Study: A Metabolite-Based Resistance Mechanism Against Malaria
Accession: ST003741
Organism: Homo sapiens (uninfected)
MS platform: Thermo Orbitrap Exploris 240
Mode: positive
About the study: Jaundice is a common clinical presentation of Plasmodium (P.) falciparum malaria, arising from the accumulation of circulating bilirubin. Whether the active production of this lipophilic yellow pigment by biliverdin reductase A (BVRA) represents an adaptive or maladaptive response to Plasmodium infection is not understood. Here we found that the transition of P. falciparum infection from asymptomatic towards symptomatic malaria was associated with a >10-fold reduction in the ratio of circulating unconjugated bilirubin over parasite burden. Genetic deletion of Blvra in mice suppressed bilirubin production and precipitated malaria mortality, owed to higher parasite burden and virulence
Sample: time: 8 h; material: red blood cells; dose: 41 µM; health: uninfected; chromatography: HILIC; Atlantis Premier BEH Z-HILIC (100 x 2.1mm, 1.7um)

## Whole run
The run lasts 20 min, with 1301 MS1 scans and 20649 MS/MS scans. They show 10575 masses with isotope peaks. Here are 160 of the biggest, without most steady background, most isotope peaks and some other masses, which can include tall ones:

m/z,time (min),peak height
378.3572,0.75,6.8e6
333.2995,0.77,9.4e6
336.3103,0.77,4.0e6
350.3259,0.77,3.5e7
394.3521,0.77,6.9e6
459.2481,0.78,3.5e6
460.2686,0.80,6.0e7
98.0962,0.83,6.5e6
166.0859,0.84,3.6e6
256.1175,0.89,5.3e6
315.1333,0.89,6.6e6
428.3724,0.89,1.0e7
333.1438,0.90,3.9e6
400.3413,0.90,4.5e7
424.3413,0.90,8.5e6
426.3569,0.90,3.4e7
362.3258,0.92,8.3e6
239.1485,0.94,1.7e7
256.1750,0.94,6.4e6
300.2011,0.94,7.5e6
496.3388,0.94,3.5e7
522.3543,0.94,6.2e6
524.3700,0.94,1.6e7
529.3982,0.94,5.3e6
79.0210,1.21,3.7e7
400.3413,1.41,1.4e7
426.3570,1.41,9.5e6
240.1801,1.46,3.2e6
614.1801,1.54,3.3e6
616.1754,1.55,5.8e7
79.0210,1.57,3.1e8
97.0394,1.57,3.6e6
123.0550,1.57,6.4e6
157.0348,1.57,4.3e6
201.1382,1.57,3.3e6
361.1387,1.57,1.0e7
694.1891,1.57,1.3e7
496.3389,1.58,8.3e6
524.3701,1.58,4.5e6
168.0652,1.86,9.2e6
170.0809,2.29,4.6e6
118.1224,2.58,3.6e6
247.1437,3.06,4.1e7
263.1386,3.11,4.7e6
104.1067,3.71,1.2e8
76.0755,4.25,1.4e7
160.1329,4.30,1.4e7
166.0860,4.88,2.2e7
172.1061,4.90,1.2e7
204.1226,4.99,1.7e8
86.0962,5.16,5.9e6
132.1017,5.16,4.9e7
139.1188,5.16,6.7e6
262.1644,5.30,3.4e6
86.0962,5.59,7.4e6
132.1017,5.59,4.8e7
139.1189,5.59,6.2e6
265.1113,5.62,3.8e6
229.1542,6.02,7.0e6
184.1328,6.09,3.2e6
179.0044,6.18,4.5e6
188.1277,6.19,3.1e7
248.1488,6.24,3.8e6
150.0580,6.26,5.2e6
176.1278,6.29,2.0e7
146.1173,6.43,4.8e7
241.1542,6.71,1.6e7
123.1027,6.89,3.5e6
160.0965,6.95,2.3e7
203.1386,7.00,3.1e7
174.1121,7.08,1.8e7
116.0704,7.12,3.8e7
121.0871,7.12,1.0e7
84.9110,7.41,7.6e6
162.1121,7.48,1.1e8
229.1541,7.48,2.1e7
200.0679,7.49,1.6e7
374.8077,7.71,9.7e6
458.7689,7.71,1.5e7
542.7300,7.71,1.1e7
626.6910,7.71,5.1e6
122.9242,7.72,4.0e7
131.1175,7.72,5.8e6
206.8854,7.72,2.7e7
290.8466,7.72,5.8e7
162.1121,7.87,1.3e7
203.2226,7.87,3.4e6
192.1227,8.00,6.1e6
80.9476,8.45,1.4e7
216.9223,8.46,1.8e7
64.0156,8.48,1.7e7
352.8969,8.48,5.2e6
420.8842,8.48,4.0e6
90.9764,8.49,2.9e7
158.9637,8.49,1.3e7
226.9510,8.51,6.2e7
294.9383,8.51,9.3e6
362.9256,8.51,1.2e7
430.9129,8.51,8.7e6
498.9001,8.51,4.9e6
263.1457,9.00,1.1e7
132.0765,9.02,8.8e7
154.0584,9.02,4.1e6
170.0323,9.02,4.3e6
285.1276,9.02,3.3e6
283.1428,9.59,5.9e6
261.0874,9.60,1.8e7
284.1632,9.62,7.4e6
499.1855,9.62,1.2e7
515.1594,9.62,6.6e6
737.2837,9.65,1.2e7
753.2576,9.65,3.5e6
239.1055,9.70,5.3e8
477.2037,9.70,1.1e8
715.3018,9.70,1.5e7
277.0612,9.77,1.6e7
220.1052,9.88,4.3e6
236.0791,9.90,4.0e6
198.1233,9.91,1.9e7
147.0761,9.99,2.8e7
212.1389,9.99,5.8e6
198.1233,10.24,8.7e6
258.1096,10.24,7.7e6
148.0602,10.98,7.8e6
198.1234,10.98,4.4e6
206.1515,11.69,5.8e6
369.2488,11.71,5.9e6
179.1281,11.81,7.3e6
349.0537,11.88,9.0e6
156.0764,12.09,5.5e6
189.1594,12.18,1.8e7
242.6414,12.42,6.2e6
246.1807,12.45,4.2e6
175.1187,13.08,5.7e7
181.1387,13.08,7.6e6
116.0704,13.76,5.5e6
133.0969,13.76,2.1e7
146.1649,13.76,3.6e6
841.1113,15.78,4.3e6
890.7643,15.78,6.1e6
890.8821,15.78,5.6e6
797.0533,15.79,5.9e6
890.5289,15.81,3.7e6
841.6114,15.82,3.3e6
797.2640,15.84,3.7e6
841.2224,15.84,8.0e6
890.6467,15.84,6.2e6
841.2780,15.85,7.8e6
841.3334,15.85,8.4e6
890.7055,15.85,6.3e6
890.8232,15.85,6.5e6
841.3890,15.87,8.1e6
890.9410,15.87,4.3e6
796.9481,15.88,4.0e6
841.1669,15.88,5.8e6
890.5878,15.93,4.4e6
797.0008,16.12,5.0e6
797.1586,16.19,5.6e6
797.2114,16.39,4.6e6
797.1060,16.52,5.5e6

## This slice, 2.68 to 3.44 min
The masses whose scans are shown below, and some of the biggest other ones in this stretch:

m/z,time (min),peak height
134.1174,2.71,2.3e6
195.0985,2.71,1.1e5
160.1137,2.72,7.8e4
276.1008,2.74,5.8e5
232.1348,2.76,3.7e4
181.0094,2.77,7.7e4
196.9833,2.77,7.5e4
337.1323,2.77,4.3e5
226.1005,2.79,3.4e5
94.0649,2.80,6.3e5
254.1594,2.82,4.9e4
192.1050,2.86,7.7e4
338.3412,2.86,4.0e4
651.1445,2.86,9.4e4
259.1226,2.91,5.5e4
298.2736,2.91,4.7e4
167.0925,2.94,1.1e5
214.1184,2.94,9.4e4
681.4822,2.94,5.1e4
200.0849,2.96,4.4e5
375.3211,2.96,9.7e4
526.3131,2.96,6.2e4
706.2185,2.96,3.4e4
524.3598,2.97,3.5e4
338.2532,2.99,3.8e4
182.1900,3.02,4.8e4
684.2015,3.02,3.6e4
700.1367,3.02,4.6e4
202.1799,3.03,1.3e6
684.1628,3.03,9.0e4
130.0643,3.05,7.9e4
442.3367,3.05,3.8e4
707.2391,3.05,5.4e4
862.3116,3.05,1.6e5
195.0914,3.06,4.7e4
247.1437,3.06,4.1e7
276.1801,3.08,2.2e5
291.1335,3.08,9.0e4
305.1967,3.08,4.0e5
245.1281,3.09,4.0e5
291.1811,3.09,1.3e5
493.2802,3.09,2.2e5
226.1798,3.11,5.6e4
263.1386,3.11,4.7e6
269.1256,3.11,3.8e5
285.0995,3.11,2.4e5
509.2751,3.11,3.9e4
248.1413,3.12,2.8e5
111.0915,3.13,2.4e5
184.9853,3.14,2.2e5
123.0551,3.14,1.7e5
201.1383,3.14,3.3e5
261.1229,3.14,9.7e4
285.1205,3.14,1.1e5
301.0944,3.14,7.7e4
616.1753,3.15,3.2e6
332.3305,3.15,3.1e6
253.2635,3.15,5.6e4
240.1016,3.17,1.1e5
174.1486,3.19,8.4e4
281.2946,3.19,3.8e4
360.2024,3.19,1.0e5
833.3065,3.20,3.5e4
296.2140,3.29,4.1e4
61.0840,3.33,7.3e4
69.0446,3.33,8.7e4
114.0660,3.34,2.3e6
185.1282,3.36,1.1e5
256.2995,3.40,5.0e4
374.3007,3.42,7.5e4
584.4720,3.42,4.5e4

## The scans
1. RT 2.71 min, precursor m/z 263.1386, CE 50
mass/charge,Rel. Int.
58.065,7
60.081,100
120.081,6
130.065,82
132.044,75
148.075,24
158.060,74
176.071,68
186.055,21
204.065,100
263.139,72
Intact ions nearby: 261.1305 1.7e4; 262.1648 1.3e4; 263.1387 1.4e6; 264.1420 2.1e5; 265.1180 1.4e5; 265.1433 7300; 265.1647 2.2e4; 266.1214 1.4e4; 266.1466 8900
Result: The ion is C14H19N2O3+. (p = 1.00).
Peaks:
58.065 = C3H8N+
60.081 = C3H10N+
120.081 = C8H10N+
130.065 = C9H8N+
132.044 = C8H6NO+
148.075 = C9H10NO+
158.060 = C10H8NO+
176.071 = C10H10NO2+
186.055 = C11H8NO2+
204.065 = C11H10NO3+
263.139 = precursor

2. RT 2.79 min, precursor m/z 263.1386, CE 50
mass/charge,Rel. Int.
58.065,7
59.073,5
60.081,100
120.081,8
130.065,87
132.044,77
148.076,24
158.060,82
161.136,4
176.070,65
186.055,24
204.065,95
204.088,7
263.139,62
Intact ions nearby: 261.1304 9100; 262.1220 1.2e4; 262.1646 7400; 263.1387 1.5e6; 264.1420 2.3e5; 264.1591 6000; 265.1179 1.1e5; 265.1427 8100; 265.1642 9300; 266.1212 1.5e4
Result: The ion is C14H19N2O3+. (p = 1.00).
Peaks:
58.065 = C3H8N+
60.081 = C3H10N+
120.081 = C8H10N+
130.065 = C9H8N+
132.044 = C8H6NO+
148.076 = C9H10NO+
158.060 = C10H8NO+
176.070 = C10H10NO2+
186.055 = C11H8NO2+
204.065 = C11H10NO3+
263.139 = precursor

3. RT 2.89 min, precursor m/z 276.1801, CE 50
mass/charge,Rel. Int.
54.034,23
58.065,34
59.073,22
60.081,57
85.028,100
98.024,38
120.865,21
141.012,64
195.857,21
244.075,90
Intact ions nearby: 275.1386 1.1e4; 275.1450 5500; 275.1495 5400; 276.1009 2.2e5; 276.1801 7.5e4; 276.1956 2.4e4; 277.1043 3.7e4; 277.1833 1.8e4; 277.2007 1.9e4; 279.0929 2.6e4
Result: The ion is C13H26NO5+. (p = 0.96). Likely class: Fatty Acyls.
Peaks:
54.034 = C3H4N+
58.065 = C3H8N+
60.081 = C3H10N+
85.028 = C4H5O2+
98.024 = C4H4NO2+

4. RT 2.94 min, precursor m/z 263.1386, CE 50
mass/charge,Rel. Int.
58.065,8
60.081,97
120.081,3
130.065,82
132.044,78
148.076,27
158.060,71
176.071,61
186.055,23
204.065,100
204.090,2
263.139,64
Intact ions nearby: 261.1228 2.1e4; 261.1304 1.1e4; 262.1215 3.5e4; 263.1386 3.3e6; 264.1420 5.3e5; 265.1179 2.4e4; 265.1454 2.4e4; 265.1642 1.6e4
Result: The ion is C14H19N2O3+. (p = 1.00).
Peaks:
58.065 = C3H8N+
60.081 = C3H10N+
130.065 = C9H8N+
132.044 = C8H6NO+
148.076 = C9H10NO+
158.060 = C10H8NO+
176.071 = C10H10NO2+
186.055 = C11H8NO2+
204.065 = C11H10NO3+
263.139 = precursor

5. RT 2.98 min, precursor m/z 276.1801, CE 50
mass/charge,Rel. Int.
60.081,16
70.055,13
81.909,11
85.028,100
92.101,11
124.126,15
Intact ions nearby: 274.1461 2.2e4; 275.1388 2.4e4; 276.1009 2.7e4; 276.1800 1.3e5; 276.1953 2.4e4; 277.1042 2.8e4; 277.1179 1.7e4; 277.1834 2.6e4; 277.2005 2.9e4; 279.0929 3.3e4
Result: CAR 6:0;O, C13H25NO5, [M+H]+; acylcarnitine by its class-specific fragments. The places of the oxygens and of any double bond are not determined.
Peaks:
60.081 = C3H10N+
85.028 = C4H5O2+

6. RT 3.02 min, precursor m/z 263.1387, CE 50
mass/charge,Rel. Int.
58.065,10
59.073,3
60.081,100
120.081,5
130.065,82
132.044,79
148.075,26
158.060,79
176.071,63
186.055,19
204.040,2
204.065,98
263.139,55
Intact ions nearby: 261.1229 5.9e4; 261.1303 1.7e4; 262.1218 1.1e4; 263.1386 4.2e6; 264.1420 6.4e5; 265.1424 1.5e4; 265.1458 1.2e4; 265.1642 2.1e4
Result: The ion is C14H19N2O3+. (p = 1.00).
Peaks:
58.065 = C3H8N+
60.081 = C3H10N+
120.081 = C8H10N+
130.065 = C9H8N+
132.044 = C8H6NO+
148.075 = C9H10NO+
158.060 = C10H8NO+
176.071 = C10H10NO2+
186.055 = C11H8NO2+
204.065 = C11H10NO3+
263.139 = precursor

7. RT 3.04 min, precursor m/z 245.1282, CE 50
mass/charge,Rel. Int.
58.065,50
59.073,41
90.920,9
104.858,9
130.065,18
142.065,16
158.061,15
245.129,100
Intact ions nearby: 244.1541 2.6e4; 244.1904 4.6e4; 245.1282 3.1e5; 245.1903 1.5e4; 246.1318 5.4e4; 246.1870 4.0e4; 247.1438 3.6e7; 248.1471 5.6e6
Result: The ion is C14H17N2O2+. (p = 1.00).
Peaks:
58.065 = C3H8N+
130.065 = C9H8N+
142.065 = C10H8N+
245.129 = precursor

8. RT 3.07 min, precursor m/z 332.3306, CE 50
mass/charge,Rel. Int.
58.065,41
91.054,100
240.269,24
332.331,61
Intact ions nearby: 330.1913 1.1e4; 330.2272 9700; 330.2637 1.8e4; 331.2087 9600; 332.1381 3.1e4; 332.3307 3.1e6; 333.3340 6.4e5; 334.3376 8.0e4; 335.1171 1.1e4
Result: Benzyl-dimethyl-tetradecylammonium, CCCCCCCCCCCCCC[N+](C)(C)Cc1ccccc1 or a close isomer (C23H42N, [M]+). (p = 0.97). Likely class: Benzene and substituted derivatives.
Peaks:
58.065 = C3H8N+
91.054 = C7H7+
240.269 = C16H34N+
332.331 = precursor

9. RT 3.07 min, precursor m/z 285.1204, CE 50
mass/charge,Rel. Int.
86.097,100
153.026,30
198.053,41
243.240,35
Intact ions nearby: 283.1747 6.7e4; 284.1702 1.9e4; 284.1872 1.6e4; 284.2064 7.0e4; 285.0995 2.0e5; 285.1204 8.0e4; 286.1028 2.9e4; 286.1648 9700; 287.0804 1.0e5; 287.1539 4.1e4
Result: This mass peaks at the same time as that of scan 1, and the two masses fit one molecule, C14H18N2O3, as [M+H]+ there and [M+Na]+ here. The ion is then C14H18N2NaO3+.
Peaks:
86.097 = C5H12N+
153.026 = C4H6N2NaO3+
198.053 = C10H9NNaO2+

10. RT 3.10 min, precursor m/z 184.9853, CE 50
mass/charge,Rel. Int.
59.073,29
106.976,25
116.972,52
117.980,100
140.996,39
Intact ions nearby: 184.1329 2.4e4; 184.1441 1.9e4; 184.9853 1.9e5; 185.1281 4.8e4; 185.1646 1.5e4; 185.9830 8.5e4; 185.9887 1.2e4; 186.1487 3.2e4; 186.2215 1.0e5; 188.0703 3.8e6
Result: Reads as inorganic or metal-containing ion. (p = 0.65)

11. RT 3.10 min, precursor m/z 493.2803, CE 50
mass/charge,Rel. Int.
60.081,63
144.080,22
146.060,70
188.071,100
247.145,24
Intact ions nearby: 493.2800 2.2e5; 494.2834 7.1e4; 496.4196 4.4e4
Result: The ion is C28H37N4O4+. (p = 0.97).
Peaks:
60.081 = C3H10N+
144.080 = C10H10N+
146.060 = C9H8NO+
188.071 = C11H10NO2+

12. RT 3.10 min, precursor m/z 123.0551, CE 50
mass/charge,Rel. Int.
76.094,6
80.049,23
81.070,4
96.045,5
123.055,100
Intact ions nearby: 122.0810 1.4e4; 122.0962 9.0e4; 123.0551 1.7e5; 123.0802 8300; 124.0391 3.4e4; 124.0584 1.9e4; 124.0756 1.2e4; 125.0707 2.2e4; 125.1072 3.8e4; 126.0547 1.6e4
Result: Tentatively Isonicotinamide, NC(=O)c1ccncc1 or a related isomer (C6H6N2O, [M+H]+). (p = 0.53).
Peaks:
80.049 = C5H6N+
96.045 = C5H6NO+
123.055 = precursor

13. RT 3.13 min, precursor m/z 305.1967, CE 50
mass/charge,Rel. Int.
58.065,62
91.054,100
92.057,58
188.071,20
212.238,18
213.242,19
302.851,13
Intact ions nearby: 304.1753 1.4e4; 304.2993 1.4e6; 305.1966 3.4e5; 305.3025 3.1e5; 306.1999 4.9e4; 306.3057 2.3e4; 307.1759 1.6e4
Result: Best ion formula, uncertain: C16H25N4O2+. (p = 0.54).
Peaks:
58.065 = C3H8N+
91.054 = C7H7+

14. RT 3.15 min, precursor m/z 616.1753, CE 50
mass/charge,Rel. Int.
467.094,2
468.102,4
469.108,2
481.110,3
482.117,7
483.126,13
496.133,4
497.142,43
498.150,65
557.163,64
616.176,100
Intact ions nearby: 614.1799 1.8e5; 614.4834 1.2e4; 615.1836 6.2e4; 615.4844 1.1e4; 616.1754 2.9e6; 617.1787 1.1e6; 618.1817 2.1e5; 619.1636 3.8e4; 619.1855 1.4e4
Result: Candidate ion formulas, none certain: C24H36NNaO14P+, score 0.37. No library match.

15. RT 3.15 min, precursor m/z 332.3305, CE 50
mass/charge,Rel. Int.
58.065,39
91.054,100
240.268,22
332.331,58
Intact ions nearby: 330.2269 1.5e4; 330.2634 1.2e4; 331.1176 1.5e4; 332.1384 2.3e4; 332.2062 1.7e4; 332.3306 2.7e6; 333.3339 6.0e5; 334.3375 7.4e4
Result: Benzyl-dimethyl-tetradecylammonium, CCCCCCCCCCCCCC[N+](C)(C)Cc1ccccc1 or a close isomer (C23H42N, [M]+). (p = 0.97). Likely class: Benzene and substituted derivatives.
Peaks:
58.065 = C3H8N+
91.054 = C7H7+
240.268 = C16H34N+
332.331 = precursor

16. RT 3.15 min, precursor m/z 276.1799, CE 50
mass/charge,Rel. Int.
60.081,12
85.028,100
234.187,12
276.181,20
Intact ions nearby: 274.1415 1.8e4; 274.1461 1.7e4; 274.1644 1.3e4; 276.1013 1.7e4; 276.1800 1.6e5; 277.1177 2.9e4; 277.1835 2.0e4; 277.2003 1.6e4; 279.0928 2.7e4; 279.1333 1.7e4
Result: The ion is C13H26NO5+. (p = 0.98).
Peaks:
60.081 = C3H10N+
85.028 = C4H5O2+
276.181 = precursor

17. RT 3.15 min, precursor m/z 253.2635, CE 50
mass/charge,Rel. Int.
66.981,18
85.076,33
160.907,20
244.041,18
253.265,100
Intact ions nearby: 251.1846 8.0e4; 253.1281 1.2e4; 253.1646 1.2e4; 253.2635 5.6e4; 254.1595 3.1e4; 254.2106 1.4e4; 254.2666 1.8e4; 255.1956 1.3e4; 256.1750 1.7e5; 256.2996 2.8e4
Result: Best ion formula, uncertain: C16H33N2+. A better scan would help confirm this.

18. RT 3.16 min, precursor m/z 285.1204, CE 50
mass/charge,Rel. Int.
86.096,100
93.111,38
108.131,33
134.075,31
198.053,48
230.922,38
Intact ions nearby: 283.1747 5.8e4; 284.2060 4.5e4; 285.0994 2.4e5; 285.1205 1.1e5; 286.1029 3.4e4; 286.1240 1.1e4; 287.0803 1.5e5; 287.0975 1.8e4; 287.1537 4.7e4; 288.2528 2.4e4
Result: This mass peaks at the same time as that of scan 1, and the two masses fit one molecule, C14H18N2O3, as [M+H]+ there and [M+Na]+ here. The ion is then C14H18N2NaO3+.
Peaks:
86.096 = C5H12N+
198.053 = C10H9NNaO2+

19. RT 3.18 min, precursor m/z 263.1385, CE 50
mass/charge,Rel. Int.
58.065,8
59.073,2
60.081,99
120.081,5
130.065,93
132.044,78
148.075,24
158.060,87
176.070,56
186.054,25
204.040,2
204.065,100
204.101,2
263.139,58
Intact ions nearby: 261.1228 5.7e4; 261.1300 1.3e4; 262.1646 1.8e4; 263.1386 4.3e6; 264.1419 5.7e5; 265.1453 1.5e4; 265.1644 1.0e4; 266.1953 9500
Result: The ion is C14H19N2O3+. (p = 1.00).
Peaks:
58.065 = C3H8N+
60.081 = C3H10N+
120.081 = C8H10N+
130.065 = C9H8N+
132.044 = C8H6NO+
148.075 = C9H10NO+
158.060 = C10H8NO+
176.070 = C10H10NO2+
186.054 = C11H8NO2+
204.065 = C11H10NO3+
263.139 = precursor

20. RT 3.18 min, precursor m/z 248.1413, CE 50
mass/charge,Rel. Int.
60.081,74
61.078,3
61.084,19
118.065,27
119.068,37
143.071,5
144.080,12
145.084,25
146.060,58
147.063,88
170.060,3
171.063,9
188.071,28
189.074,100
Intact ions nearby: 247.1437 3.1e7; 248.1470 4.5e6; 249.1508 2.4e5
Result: By mass alone: 144.080 C10H10N+, 118.065 C8H8N+, 60.081 C3H10N+. Formula: undetermined. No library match. The spectrum may be mixed.

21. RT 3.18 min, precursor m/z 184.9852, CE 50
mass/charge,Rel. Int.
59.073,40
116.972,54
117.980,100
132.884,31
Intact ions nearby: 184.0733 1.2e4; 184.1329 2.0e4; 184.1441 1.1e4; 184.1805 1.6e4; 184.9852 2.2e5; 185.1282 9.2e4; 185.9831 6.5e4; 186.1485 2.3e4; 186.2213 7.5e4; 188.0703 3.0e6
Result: Reads as inorganic or metal-containing ion. (p = 0.65)

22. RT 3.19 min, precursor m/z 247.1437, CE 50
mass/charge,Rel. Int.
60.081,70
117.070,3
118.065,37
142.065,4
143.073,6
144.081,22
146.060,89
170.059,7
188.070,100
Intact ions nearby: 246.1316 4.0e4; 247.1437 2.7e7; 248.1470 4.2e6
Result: [M+H]+, C14H18N2O2, C(Cc1c[nH]c2ccccc12)(C(=O)[O-])[N+](C)(C)C, Hypaphorine [level 2]. Compound class: Carboxylic acids and derivatives.
Peaks:
60.081 = C3H10N+ protonated trimethylamine
117.070 = C9H9+
118.065 = C8H8N+ from *c1c[nH]c2ccccc12
142.065 = C10H8N+
144.081 = C10H10N+
146.060 = C9H8NO+
170.059 = C11H8NO+
188.070 = C11H10NO2+

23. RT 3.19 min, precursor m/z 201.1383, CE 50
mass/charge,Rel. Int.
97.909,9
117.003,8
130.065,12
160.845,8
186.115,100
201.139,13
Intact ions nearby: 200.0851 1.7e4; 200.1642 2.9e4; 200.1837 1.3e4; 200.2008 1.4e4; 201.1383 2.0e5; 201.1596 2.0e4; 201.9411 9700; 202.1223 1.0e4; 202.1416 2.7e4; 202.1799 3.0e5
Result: C13H17N2+; most likely C13H16N2 as [M+H]+. No structure assigned. (p = 0.76).
Peaks:
130.065 = C9H8N+
186.115 = C12H14N2+•
201.139 = precursor
Chance of each structure for C13H18N2O [M+H-H2O]+:
5-MeO-DMT, COc1ccc2[nH]cc(CCN(C)C)c2c1, p=0.14
something else, p=0.86

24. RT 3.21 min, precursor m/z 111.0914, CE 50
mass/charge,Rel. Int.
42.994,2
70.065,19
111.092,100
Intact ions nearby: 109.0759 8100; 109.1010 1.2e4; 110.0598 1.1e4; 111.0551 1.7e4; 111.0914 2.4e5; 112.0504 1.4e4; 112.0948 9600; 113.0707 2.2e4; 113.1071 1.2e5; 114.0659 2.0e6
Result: The ion is C6H11N2+. A better scan would help confirm this. (p = 0.97).
Peaks:
70.065 = C4H8N+
111.092 = precursor

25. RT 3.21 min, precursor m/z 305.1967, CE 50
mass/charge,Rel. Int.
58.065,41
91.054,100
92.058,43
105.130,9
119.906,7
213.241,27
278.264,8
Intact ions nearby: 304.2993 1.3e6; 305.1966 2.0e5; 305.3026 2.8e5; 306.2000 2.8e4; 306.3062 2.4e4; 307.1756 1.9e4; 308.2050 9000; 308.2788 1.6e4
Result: Best ion formula, uncertain: C16H25N4O2+. (p = 0.54) The spectrum may be mixed.
Peaks:
58.065 = C3H8N+
91.054 = C7H7+

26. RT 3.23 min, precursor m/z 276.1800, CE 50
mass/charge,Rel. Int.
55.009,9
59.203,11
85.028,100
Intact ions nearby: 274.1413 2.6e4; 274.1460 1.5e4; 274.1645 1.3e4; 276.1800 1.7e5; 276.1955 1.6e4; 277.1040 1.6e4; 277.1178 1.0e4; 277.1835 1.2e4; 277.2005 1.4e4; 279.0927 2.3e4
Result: The ion is C13H26NO5+. (p = 0.98).
Peaks:
85.028 = C4H5O2+

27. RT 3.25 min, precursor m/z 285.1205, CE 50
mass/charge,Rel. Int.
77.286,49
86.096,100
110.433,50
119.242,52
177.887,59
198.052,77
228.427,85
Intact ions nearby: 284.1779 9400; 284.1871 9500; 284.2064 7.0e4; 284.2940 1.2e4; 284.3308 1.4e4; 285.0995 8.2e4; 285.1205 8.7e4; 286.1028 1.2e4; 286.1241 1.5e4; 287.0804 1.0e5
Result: This mass peaks at the same time as that of scan 1, and the two masses fit one molecule, C14H18N2O3, as [M+H]+ there and [M+Na]+ here. The ion is then C14H18N2NaO3+.

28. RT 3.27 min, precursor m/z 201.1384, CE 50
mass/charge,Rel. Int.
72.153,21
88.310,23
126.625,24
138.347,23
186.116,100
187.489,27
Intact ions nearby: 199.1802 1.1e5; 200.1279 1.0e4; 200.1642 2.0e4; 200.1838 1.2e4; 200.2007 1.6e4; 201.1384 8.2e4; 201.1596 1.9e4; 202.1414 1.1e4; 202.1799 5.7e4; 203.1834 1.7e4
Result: The ion is C13H17N2+. A better scan would help confirm this. Much of the strong signal is not assigned to this ion.

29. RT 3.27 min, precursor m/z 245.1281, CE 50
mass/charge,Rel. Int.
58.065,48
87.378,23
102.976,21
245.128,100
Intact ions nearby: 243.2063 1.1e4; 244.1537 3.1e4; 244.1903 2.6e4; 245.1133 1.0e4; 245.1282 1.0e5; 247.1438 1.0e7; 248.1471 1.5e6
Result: The ion is C14H17N2O2+. A better scan would help confirm this. (p = 0.97).
Peaks:
58.065 = C3H8N+
245.128 = precursor

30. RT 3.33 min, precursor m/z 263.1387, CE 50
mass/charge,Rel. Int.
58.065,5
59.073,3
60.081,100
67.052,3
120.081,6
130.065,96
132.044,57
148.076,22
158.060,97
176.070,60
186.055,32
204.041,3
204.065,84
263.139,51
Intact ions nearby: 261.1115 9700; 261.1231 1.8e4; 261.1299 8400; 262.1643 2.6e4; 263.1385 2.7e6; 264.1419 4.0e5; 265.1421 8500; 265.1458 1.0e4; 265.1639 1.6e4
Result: The ion is C14H19N2O3+. (p = 1.00).
Peaks:
58.065 = C3H8N+
60.081 = C3H10N+
120.081 = C8H10N+
130.065 = C9H8N+
132.044 = C8H6NO+
148.076 = C9H10NO+
158.060 = C10H8NO+
176.070 = C10H10NO2+
186.055 = C11H8NO2+
204.065 = C11H10NO3+
263.139 = precursor

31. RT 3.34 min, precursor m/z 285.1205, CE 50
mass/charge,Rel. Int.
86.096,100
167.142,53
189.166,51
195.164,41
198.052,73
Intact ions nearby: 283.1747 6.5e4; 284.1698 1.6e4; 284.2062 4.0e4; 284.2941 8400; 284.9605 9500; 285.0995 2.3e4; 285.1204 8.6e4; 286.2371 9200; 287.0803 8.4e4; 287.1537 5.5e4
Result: This mass peaks at the same time as that of scan 1, and the two masses fit one molecule, C14H18N2O3, as [M+H]+ there and [M+Na]+ here. That would make the ion C14H18N2NaO3+.
Peaks:
86.096 = C5H12N+
198.052 = C10H9NNaO2+

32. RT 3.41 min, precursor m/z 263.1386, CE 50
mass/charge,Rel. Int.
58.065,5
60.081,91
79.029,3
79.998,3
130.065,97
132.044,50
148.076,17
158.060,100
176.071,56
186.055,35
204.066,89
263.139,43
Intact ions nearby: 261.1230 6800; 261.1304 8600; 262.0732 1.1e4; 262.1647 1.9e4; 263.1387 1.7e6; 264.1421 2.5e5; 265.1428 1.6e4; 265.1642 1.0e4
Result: The ion is C14H19N2O3+. (p = 1.00).
Peaks:
58.065 = C3H8N+
60.081 = C3H10N+
130.065 = C9H8N+
132.044 = C8H6NO+
148.076 = C9H10NO+
158.060 = C10H8NO+
176.071 = C10H10NO2+
186.055 = C11H8NO2+
204.066 = C11H10NO3+
263.139 = precursor

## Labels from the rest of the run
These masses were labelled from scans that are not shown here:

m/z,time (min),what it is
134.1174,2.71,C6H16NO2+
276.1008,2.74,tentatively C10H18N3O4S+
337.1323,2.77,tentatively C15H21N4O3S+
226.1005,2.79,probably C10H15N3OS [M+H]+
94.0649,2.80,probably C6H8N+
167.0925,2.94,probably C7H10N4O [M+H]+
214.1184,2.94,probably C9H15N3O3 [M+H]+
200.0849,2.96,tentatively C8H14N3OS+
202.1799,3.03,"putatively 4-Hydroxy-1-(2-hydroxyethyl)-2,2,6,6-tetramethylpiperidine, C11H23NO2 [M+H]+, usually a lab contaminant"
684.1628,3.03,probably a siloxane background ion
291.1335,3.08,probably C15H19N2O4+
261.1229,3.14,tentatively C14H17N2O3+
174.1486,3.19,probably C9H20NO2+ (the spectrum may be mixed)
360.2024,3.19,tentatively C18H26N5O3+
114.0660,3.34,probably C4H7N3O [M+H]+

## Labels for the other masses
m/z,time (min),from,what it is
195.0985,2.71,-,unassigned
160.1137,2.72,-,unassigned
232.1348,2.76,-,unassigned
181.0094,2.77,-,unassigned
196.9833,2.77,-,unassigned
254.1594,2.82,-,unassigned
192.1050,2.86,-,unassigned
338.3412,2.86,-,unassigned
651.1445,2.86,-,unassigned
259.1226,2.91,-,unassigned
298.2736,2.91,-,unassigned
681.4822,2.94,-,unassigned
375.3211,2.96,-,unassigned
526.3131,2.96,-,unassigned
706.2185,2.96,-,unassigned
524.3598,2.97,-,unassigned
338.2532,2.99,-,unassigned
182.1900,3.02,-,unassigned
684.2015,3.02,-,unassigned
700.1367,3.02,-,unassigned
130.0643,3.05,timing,probably an in-source fragment of the molecule that gives 263.1386 (C14H18N2O3)
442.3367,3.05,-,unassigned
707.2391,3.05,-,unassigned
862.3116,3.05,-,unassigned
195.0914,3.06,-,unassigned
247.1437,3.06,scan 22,"putatively Hypaphorine, C14H18N2O2 [M+H]+"
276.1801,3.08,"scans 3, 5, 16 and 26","CAR 6:0;O, C13H25NO5 [M+H]+"
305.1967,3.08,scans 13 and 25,tentatively C16H25N4O2+
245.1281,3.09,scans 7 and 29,C14H17N2O2+
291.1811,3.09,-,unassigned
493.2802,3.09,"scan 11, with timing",probably [2M+H]+ of the molecule that gives 247.1437 (putatively Hypaphorine)
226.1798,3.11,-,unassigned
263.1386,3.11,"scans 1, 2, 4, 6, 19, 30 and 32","C14H19N2O3+, which with 285.1205, 301.0944 and 130.0643 fits [M+H]+ of C14H18N2O3"
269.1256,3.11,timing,probably [M+Na]+ of the molecule that gives 247.1437 (putatively Hypaphorine)
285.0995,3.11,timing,probably [M+K]+ of the molecule that gives 247.1437 (putatively Hypaphorine)
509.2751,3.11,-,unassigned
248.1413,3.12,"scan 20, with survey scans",probably an isotope peak of 247.1437
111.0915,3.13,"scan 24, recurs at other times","probably C6H11N2+ (perhaps background, or a peak's tail)"
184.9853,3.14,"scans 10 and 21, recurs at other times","probably an inorganic or metal-containing ion (perhaps background, or a peak's tail)"
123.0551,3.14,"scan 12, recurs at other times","tentatively Isonicotinamide or an isomer, C6H6N2O [M+H]+ (perhaps background, or a peak's tail)"
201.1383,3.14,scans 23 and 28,probably C13H16N2 [M+H]+
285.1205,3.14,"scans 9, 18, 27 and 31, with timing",probably [M+Na]+ of the molecule that gives 263.1386 (C14H18N2O3)
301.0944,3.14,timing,probably [M+K]+ of the molecule that gives 263.1386 (C14H18N2O3)
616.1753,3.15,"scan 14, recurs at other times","unassigned (perhaps background, or a peak's tail)"
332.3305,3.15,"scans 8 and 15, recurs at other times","Benzyl-dimethyl-tetradecylammonium or an isomer, C23H42N [M]+, usually a lab contaminant (perhaps background, or a peak's tail)"
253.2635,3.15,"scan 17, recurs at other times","tentatively C16H33N2+ (perhaps background, or a peak's tail)"
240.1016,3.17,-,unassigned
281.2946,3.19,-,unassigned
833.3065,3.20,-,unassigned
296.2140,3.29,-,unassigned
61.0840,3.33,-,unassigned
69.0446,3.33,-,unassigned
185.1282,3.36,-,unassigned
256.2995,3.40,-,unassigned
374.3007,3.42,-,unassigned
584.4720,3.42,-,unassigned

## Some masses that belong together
- At 3.06 min, 4 masses probably come from one molecule, putatively Hypaphorine (C14H18N2O2): 247.1437 [M+H]+, 269.1256 [M+Na]+, 285.0995 [M+K]+ and 493.2802 [2M+H]+.
- At 3.11 min, 4 masses probably come from one molecule, C14H18N2O3: 263.1386 [M+H]+, 285.1205 [M+Na]+, 301.0944 [M+K]+ and 130.0643 fragment.